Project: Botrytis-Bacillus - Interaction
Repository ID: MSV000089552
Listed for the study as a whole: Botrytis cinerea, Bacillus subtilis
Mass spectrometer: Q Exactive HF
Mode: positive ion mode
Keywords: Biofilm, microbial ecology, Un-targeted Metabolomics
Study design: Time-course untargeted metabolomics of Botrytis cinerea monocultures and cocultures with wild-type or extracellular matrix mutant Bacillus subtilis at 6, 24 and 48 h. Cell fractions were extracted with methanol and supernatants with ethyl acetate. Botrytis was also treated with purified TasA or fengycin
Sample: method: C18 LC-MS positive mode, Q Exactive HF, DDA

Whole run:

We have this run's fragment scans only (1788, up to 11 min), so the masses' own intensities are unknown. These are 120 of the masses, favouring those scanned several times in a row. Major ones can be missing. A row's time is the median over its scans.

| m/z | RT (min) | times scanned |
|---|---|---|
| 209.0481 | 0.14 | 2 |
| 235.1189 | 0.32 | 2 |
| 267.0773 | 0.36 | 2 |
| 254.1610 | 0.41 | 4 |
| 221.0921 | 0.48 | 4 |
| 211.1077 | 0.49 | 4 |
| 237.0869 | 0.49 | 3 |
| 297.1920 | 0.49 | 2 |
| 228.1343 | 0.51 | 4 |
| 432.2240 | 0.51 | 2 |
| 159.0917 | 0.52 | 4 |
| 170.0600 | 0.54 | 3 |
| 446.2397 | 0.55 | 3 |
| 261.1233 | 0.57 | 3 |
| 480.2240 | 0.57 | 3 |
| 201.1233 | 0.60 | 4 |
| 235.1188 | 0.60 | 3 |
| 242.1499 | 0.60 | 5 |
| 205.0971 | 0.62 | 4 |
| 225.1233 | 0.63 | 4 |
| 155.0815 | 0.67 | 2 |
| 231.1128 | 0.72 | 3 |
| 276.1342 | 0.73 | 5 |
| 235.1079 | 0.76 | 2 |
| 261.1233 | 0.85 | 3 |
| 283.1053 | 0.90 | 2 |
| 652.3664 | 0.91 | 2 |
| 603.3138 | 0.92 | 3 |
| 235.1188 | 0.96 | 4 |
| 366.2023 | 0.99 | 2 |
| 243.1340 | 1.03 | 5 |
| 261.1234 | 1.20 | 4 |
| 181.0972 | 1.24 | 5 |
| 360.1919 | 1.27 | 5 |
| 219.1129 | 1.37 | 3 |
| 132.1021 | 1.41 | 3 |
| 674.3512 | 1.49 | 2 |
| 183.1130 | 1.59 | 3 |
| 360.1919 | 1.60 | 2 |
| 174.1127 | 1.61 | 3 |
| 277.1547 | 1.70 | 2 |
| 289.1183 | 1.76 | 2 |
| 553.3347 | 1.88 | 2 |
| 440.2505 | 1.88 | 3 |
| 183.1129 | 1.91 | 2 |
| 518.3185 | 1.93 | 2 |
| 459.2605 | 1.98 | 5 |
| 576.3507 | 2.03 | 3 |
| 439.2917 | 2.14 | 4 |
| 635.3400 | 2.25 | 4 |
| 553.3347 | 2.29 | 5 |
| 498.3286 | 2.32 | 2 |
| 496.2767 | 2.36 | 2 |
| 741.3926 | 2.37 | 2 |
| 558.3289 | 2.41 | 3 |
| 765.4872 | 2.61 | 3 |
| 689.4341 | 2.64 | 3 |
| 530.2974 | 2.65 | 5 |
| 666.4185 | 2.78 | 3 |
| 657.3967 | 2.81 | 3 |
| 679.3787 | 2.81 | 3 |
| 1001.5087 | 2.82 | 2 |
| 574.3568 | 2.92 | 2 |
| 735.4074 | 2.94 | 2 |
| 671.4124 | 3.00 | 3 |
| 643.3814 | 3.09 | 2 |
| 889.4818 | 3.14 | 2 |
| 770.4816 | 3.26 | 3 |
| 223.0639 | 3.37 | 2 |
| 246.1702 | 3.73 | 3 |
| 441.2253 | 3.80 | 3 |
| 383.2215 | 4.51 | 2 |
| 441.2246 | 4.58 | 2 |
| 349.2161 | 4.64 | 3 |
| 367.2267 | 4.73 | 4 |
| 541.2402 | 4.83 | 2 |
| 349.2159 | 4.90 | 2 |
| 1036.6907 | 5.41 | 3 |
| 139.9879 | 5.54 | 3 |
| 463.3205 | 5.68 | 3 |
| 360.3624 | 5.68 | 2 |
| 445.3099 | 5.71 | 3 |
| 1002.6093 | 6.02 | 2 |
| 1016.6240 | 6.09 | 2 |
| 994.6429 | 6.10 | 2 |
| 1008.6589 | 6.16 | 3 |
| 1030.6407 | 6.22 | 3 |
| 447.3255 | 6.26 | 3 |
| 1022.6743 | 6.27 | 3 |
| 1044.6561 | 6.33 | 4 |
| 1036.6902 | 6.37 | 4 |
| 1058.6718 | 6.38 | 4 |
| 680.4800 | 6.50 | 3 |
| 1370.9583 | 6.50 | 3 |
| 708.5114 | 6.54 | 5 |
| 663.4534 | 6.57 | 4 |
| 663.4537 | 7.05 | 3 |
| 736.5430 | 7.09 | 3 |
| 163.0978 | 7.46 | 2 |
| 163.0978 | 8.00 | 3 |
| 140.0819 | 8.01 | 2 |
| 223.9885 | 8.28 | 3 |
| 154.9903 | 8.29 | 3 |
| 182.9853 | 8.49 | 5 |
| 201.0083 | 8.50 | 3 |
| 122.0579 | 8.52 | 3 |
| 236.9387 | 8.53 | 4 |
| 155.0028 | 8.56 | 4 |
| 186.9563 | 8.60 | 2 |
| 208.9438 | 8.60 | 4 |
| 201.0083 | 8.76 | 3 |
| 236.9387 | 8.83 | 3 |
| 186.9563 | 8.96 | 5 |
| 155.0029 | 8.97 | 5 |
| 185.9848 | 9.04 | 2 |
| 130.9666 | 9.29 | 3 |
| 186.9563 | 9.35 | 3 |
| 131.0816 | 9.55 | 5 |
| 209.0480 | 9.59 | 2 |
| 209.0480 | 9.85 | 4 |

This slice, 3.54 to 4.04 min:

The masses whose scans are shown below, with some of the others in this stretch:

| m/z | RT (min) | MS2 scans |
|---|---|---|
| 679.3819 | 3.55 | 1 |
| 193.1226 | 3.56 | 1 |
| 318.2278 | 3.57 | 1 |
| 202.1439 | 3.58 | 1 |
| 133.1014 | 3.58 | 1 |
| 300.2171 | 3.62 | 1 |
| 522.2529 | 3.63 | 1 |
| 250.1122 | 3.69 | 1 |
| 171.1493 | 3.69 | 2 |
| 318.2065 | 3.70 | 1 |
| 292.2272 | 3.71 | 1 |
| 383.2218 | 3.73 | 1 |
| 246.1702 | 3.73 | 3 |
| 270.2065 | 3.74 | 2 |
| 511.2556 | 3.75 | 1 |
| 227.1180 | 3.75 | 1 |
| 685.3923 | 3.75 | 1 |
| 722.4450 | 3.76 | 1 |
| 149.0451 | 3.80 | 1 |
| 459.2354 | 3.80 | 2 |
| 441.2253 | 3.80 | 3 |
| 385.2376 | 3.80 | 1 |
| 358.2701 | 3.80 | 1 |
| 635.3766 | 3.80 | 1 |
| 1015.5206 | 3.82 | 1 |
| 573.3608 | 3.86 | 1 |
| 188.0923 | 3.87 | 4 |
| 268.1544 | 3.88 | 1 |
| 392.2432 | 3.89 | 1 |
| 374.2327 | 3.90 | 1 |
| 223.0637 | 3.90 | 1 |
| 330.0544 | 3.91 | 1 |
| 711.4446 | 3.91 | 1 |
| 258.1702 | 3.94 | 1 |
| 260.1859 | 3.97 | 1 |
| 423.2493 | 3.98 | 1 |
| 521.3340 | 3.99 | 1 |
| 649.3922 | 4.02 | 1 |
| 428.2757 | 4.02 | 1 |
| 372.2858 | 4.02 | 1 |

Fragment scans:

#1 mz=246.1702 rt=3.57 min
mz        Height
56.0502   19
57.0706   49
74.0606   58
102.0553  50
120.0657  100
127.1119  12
The ion is C12H24NO4+. Estimated probability 1.00.
Fragment ions: 127.1119 C8H15O+; 120.0657 C4H10NO3+; 102.0553 C4H8NO2+; 74.0606 C3H8NO+; 57.0706 C4H9+; 56.0502 C3H6N+

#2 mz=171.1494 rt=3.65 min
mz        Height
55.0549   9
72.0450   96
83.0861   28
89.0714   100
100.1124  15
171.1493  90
Likely formula C9H18N2O ([M+H]+, ion C9H19N2O+). Estimated probability 0.90.
Fragment ions: 171.1493 C9H19N2O+ precursor; 100.1124 C6H14N+ (C3H5NO lost); 89.0714 C3H9N2O+ (C6H10 lost); 83.0861 C6H11+ (C3H8N2O lost); 72.0450 C3H6NO+ (C6H13N lost); 55.0549 C4H7+
Candidates for C9H18N2O [M+H]+, with the chance of each: 3-Cyclohexyl-1,1-dimethylurea, CN(C)C(=O)NC1CCCCC1, p=0.28; something else, p=0.72

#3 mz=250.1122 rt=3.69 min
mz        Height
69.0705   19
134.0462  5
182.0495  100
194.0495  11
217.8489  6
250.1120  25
Tentatively N-(3-methylbut-2-enyl)-2-methylsulfanyl-7H-purin-6-amine, CSc1nc(NCC=C(C)C)c2[nH]cnc2n1 (C11H15N5S, [M+H]+). Estimated probability 0.62.
Fragment ions: 250.1120 C11H16N5S+ precursor; 194.0495 C7H8N5S+ (C4H8 lost); 182.0495 C6H8N5S+ (C5H8 lost); 134.0462 C5H4N5+; 69.0705 C5H9+
Candidates for C11H15N5S [M+H]+, with the chance of each: N-(3-methylbut-2-enyl)-2-methylsulfanyl-7H-purin-6-amine, CSc1nc(NCC=C(C)C)c2[nH]cnc2n1, p=0.62; something else, p=0.38

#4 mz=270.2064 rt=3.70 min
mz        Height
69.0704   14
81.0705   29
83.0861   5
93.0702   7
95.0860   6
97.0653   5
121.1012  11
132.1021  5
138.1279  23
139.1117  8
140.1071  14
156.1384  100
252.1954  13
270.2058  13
The ion is C15H28NO3+. Estimated probability 1.00.
Fragment ions: 270.2058 C15H28NO3+ precursor; 252.1954 C15H26NO2+ (H2O lost); 156.1384 C9H18NO+; 140.1071 C8H14NO+; 139.1117 C9H15O+; 138.1279 C9H16N+; 132.1021 C6H14NO2+; 121.1012 C9H13+; 97.0653 C6H9O+; 95.0860 C7H11+; 93.0702 C7H9+; 83.0861 C6H11+; 81.0705 C6H9+; 69.0704 C5H9+

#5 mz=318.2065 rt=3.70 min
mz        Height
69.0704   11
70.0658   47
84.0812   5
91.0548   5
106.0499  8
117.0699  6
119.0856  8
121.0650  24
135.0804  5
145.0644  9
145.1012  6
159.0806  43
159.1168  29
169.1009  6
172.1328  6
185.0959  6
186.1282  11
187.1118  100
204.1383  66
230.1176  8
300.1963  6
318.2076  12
The ion is C19H28NO3+. Estimated probability 1.00.
Fragment ions: 318.2076 C19H28NO3+ precursor; 300.1963 C19H26NO2+ (H2O lost); 230.1176 C14H16NO2+ (C5H12O lost); 204.1383 C13H18NO+; 187.1118 C13H15O+; 186.1282 C13H16N+; 185.0959 C13H13O+; 172.1328 C9H18NO2+; 169.1009 C13H13+; 159.1168 C12H15+; 159.0806 C11H11O+; 145.1012 C11H13+; 145.0644 C10H9O+; 135.0804 C9H11O+; 121.0650 C8H9O+; 119.0856 C9H11+; 117.0699 C9H9+; 106.0499 C3H8NO3+; 91.0548 C7H7+; 84.0812 C5H10N+; 70.0658 C4H8N+; 69.0704 C5H9+

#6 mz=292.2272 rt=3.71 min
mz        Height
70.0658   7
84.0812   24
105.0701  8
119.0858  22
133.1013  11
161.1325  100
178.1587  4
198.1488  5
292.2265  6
The ion is C18H30NO2+. Estimated probability 0.99.
Fragment ions: 292.2265 C18H30NO2+ precursor; 198.1488 C11H20NO2+ (C7H10 lost); 178.1587 C12H20N+; 161.1325 C12H17+; 133.1013 C10H13+; 119.0858 C9H11+; 105.0701 C8H9+; 84.0812 C5H10N+; 70.0658 C4H8N+

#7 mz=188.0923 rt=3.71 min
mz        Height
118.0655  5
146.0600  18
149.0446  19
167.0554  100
Likely siloxane background ion. Estimated probability 0.95.

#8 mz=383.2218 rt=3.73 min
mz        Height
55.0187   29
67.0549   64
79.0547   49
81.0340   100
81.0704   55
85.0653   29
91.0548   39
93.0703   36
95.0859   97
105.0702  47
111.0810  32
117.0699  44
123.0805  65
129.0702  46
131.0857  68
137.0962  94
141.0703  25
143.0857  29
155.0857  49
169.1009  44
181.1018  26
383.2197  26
The ion is C24H31O4+. Estimated probability 0.99.
Fragment ions: 383.2197 C24H31O4+ precursor; 181.1018 C14H13+; 169.1009 C13H13+; 155.0857 C12H11+; 143.0857 C11H11+; 141.0703 C11H9+; 137.0962 C9H13O+; 131.0857 C10H11+; 129.0702 C10H9+; 123.0805 C8H11O+; 117.0699 C9H9+; 111.0810 C7H11O+; 105.0702 C8H9+; 95.0859 C7H11+; 93.0703 C7H9+; 91.0548 C7H7+; 85.0653 C5H9O+; 81.0704 C6H9+; 81.0340 C5H5O+; 79.0547 C6H7+; 67.0549 C5H7+; 55.0187 C3H3O+

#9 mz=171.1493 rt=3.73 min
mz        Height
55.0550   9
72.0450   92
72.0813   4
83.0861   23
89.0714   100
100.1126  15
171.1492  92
Likely formula C9H18N2O ([M+H]+, ion C9H19N2O+). Estimated probability 0.89.
Fragment ions: 171.1492 C9H19N2O+ precursor; 100.1126 C6H14N+ (C3H5NO lost); 89.0714 C3H9N2O+ (C6H10 lost); 83.0861 C6H11+ (C3H8N2O lost); 72.0813 C4H10N+ (C5H9NO lost); 72.0450 C3H6NO+ (C6H13N lost); 55.0550 C4H7+
Candidates for C9H18N2O [M+H]+, with the chance of each: 3-Cyclohexyl-1,1-dimethylurea, CN(C)C(=O)NC1CCCCC1, p=0.28; something else, p=0.72

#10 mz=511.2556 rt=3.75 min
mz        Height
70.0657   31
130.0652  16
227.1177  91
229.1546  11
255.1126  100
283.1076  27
Likely formula C27H34N4O6 ([M+H]+, ion C27H35N4O6+). Estimated probability 0.96.
Fragment ions: 283.1076 C16H15N2O3+; 255.1126 C15H15N2O2+; 229.1546 C11H21N2O3+; 227.1177 C14H15N2O+; 130.0652 C9H8N+; 70.0657 C4H8N+

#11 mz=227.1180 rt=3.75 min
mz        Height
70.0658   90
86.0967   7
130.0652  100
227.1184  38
The ion is C14H15N2O+. Estimated probability 0.99.
Fragment ions: 227.1184 C14H15N2O+ precursor; 130.0652 C9H8N+ (C5H7NO lost); 70.0658 C4H8N+

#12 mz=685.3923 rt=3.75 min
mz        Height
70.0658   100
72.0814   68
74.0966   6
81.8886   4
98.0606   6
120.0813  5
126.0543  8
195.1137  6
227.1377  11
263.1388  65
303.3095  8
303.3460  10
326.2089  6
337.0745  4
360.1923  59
By mass alone: 98.0606 C5H8NO+, 74.0966 C4H12N+, 72.0814 C4H10N+, 70.0658 C4H8N+.

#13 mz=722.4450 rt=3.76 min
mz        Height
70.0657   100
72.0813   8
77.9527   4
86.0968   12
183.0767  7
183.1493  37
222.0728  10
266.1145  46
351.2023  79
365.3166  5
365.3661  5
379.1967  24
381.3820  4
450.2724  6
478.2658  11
By mass alone: 86.0968 C5H12N+, 72.0813 C4H10N+, 70.0657 C4H8N+.

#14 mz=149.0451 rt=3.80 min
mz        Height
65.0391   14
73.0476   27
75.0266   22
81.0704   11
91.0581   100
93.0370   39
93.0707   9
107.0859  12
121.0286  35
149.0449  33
Unassigned.

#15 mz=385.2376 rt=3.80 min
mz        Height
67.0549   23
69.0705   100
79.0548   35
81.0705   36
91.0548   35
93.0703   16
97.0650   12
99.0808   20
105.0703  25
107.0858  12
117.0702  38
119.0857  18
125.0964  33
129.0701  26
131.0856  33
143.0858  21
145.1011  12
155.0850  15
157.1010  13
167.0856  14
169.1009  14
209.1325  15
The ion is C24H33O4+. Estimated probability 1.00.
Fragment ions: 209.1325 C16H17+; 169.1009 C13H13+; 167.0856 C13H11+; 157.1010 C12H13+; 155.0850 C12H11+; 145.1011 C11H13+; 143.0858 C11H11+; 131.0856 C10H11+; 129.0701 C10H9+; 125.0964 C8H13O+; 119.0857 C9H11+; 117.0702 C9H9+; 107.0858 C8H11+; 105.0703 C8H9+; 99.0808 C6H11O+; 97.0650 C6H9O+; 93.0703 C7H9+; 91.0548 C7H7+; 81.0705 C6H9+; 79.0548 C6H7+; 69.0705 C5H9+; 67.0549 C5H7+

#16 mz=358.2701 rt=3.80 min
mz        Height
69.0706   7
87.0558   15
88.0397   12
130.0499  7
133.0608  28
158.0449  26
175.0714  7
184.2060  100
Formula candidates: C18H36N3O4+, score 0.56. The first would be C18H35N3O4 as [M+H]+. Assuming C18H36N3O4+: fragment formulas: 184.2060 C12H26N+, 175.0714 C6H11N2O4+, 158.0449 C6H8NO4+, 133.0608 C4H9N2O3+, 130.0499 C5H8NO3+, 88.0397 C3H6NO2+, 87.0558 C3H7N2O+, 69.0706 C5H9+.

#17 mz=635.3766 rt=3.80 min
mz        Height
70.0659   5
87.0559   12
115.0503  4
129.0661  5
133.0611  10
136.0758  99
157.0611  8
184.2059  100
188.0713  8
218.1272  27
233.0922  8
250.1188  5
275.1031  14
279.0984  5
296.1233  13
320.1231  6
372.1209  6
Formula candidates: C31H51N6O8+, score 0.11. By mass alone: 157.0611 C6H9N2O3+, 136.0758 C8H10NO+, 87.0559 C3H7N2O+.

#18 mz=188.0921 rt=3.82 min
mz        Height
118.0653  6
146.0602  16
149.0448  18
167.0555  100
Likely siloxane background ion. Estimated probability 0.95.

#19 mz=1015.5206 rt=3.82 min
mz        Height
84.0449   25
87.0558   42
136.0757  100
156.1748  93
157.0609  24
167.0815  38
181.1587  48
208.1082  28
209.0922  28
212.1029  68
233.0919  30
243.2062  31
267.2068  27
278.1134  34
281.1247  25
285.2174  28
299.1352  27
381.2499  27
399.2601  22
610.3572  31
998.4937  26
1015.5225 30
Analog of Iturin A6 (CC(C)CCCCCCCCCCC1CC(=O)NC(CC(=N)O)C(=O)NC(Cc2ccc(O)cc2)C(=O)NC(CC(=N)O)C(=O)NC(CCC(=N)O)C(=O)N2CCCC2C(=O)NC(CC(=N)O)C(=O)NC(CO)C(=O)N1); mass difference -56.0626, -C4H8. So [M+H]+ of C46H70N12O14. Reads as C4H8 fewer (shorter chain). The formula is firmer than the structure.
Fragment ions: 1015.5225 C46H71N12O14+ precursor; 998.4937 C46H68N11O14+ (NH3 lost); 285.2174 C15H29N2O3+; 281.1247 C12H17N4O4+; 278.1134 C13H16N3O4+; 267.2068 C15H27N2O2+; 243.2062 C13H27N2O2+; 233.0919 C12H13N2O3+; 212.1029 C9H14N3O3+; 209.0922 C10H13N2O3+; 208.1082 C10H14N3O2+; 167.0815 C8H11N2O2+; 157.0609 C6H9N2O3+; 156.1748 C10H22N+; 136.0757 C8H10NO+; 87.0558 C3H7N2O+; 84.0449 C4H6NO+

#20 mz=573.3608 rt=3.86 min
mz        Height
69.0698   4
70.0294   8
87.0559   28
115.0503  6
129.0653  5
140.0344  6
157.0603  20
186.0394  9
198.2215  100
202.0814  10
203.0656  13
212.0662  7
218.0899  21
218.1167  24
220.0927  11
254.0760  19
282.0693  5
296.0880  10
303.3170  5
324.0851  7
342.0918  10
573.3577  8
Formula candidates: C26H49N6O8+, score 0.27. By mass alone: 140.0344 C6H6NO3+, 115.0503 C4H7N2O2+, 87.0559 C3H7N2O+.

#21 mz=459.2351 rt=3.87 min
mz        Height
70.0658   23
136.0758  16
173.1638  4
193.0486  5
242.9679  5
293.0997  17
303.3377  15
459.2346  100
By mass alone: 136.0758 C8H10NO+, 70.0658 C4H8N+.

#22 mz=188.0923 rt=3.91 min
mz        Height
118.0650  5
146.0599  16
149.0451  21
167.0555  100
Likely siloxane background ion. Estimated probability 0.95.

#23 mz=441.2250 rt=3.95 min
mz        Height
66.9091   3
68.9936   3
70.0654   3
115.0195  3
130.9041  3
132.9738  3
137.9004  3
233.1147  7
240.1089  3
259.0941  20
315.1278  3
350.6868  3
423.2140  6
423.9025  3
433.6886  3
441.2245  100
Losses from the precursor: H2O to 423.2140. By mass alone: 70.0654 C4H8N+.

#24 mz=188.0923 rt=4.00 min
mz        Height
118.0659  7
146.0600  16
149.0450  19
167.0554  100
Likely siloxane background ion. Estimated probability 0.95.

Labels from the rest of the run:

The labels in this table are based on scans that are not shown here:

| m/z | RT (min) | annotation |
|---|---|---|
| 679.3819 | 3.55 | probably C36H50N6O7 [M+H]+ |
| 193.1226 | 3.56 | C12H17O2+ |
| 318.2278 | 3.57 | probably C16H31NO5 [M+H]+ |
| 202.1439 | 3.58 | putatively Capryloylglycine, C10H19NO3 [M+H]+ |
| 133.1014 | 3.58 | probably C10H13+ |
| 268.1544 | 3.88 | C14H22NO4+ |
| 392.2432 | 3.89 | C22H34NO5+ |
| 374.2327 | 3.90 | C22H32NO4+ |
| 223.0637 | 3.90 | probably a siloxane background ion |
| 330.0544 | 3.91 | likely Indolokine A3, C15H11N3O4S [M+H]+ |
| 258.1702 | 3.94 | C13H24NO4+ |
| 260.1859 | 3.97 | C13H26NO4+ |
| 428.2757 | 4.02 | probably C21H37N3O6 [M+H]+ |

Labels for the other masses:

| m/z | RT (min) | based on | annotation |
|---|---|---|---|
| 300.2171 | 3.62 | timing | probably [M+H-H2O]+ of the molecule that gives 318.2278 (C16H31NO5) |
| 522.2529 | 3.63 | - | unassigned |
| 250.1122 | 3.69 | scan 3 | tentatively N-(3-methylbut-2-enyl)-2-methylsulfanyl-7H-purin-6-amine, C11H15N5S [M+H]+ |
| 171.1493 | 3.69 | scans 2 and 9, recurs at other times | probably C9H18N2O [M+H]+ (perhaps background, or a peak's tail) |
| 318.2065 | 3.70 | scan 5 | C19H28NO3+ |
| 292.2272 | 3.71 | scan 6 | C18H30NO2+ |
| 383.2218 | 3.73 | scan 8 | C24H31O4+ |
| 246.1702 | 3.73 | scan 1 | C12H24NO4+ |
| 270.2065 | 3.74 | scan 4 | C15H28NO3+ |
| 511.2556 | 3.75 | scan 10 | probably C27H34N4O6 [M+H]+ |
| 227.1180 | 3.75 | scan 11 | C14H15N2O+ |
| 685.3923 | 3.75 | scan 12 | unassigned |
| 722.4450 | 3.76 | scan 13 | unassigned |
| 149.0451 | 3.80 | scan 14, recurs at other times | unassigned (perhaps background, or a peak's tail) |
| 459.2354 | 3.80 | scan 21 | unassigned |
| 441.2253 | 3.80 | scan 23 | unassigned |
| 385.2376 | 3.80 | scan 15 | C24H33O4+ |
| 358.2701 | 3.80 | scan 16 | unassigned |
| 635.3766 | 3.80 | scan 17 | unassigned |
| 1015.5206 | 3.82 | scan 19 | probably C46H70N12O14 [M+H]+ |
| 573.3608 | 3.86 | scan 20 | unassigned |
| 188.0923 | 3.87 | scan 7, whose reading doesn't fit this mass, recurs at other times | unassigned (perhaps background, or a peak's tail) |
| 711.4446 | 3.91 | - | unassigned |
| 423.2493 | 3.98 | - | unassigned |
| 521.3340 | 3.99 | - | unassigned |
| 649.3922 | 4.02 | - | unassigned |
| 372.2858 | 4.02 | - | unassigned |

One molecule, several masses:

- At 3.57 min, 2 masses probably come from one molecule, C16H31NO5: 318.2278 [M+H]+ and 300.2171 [M+H-H2O]+.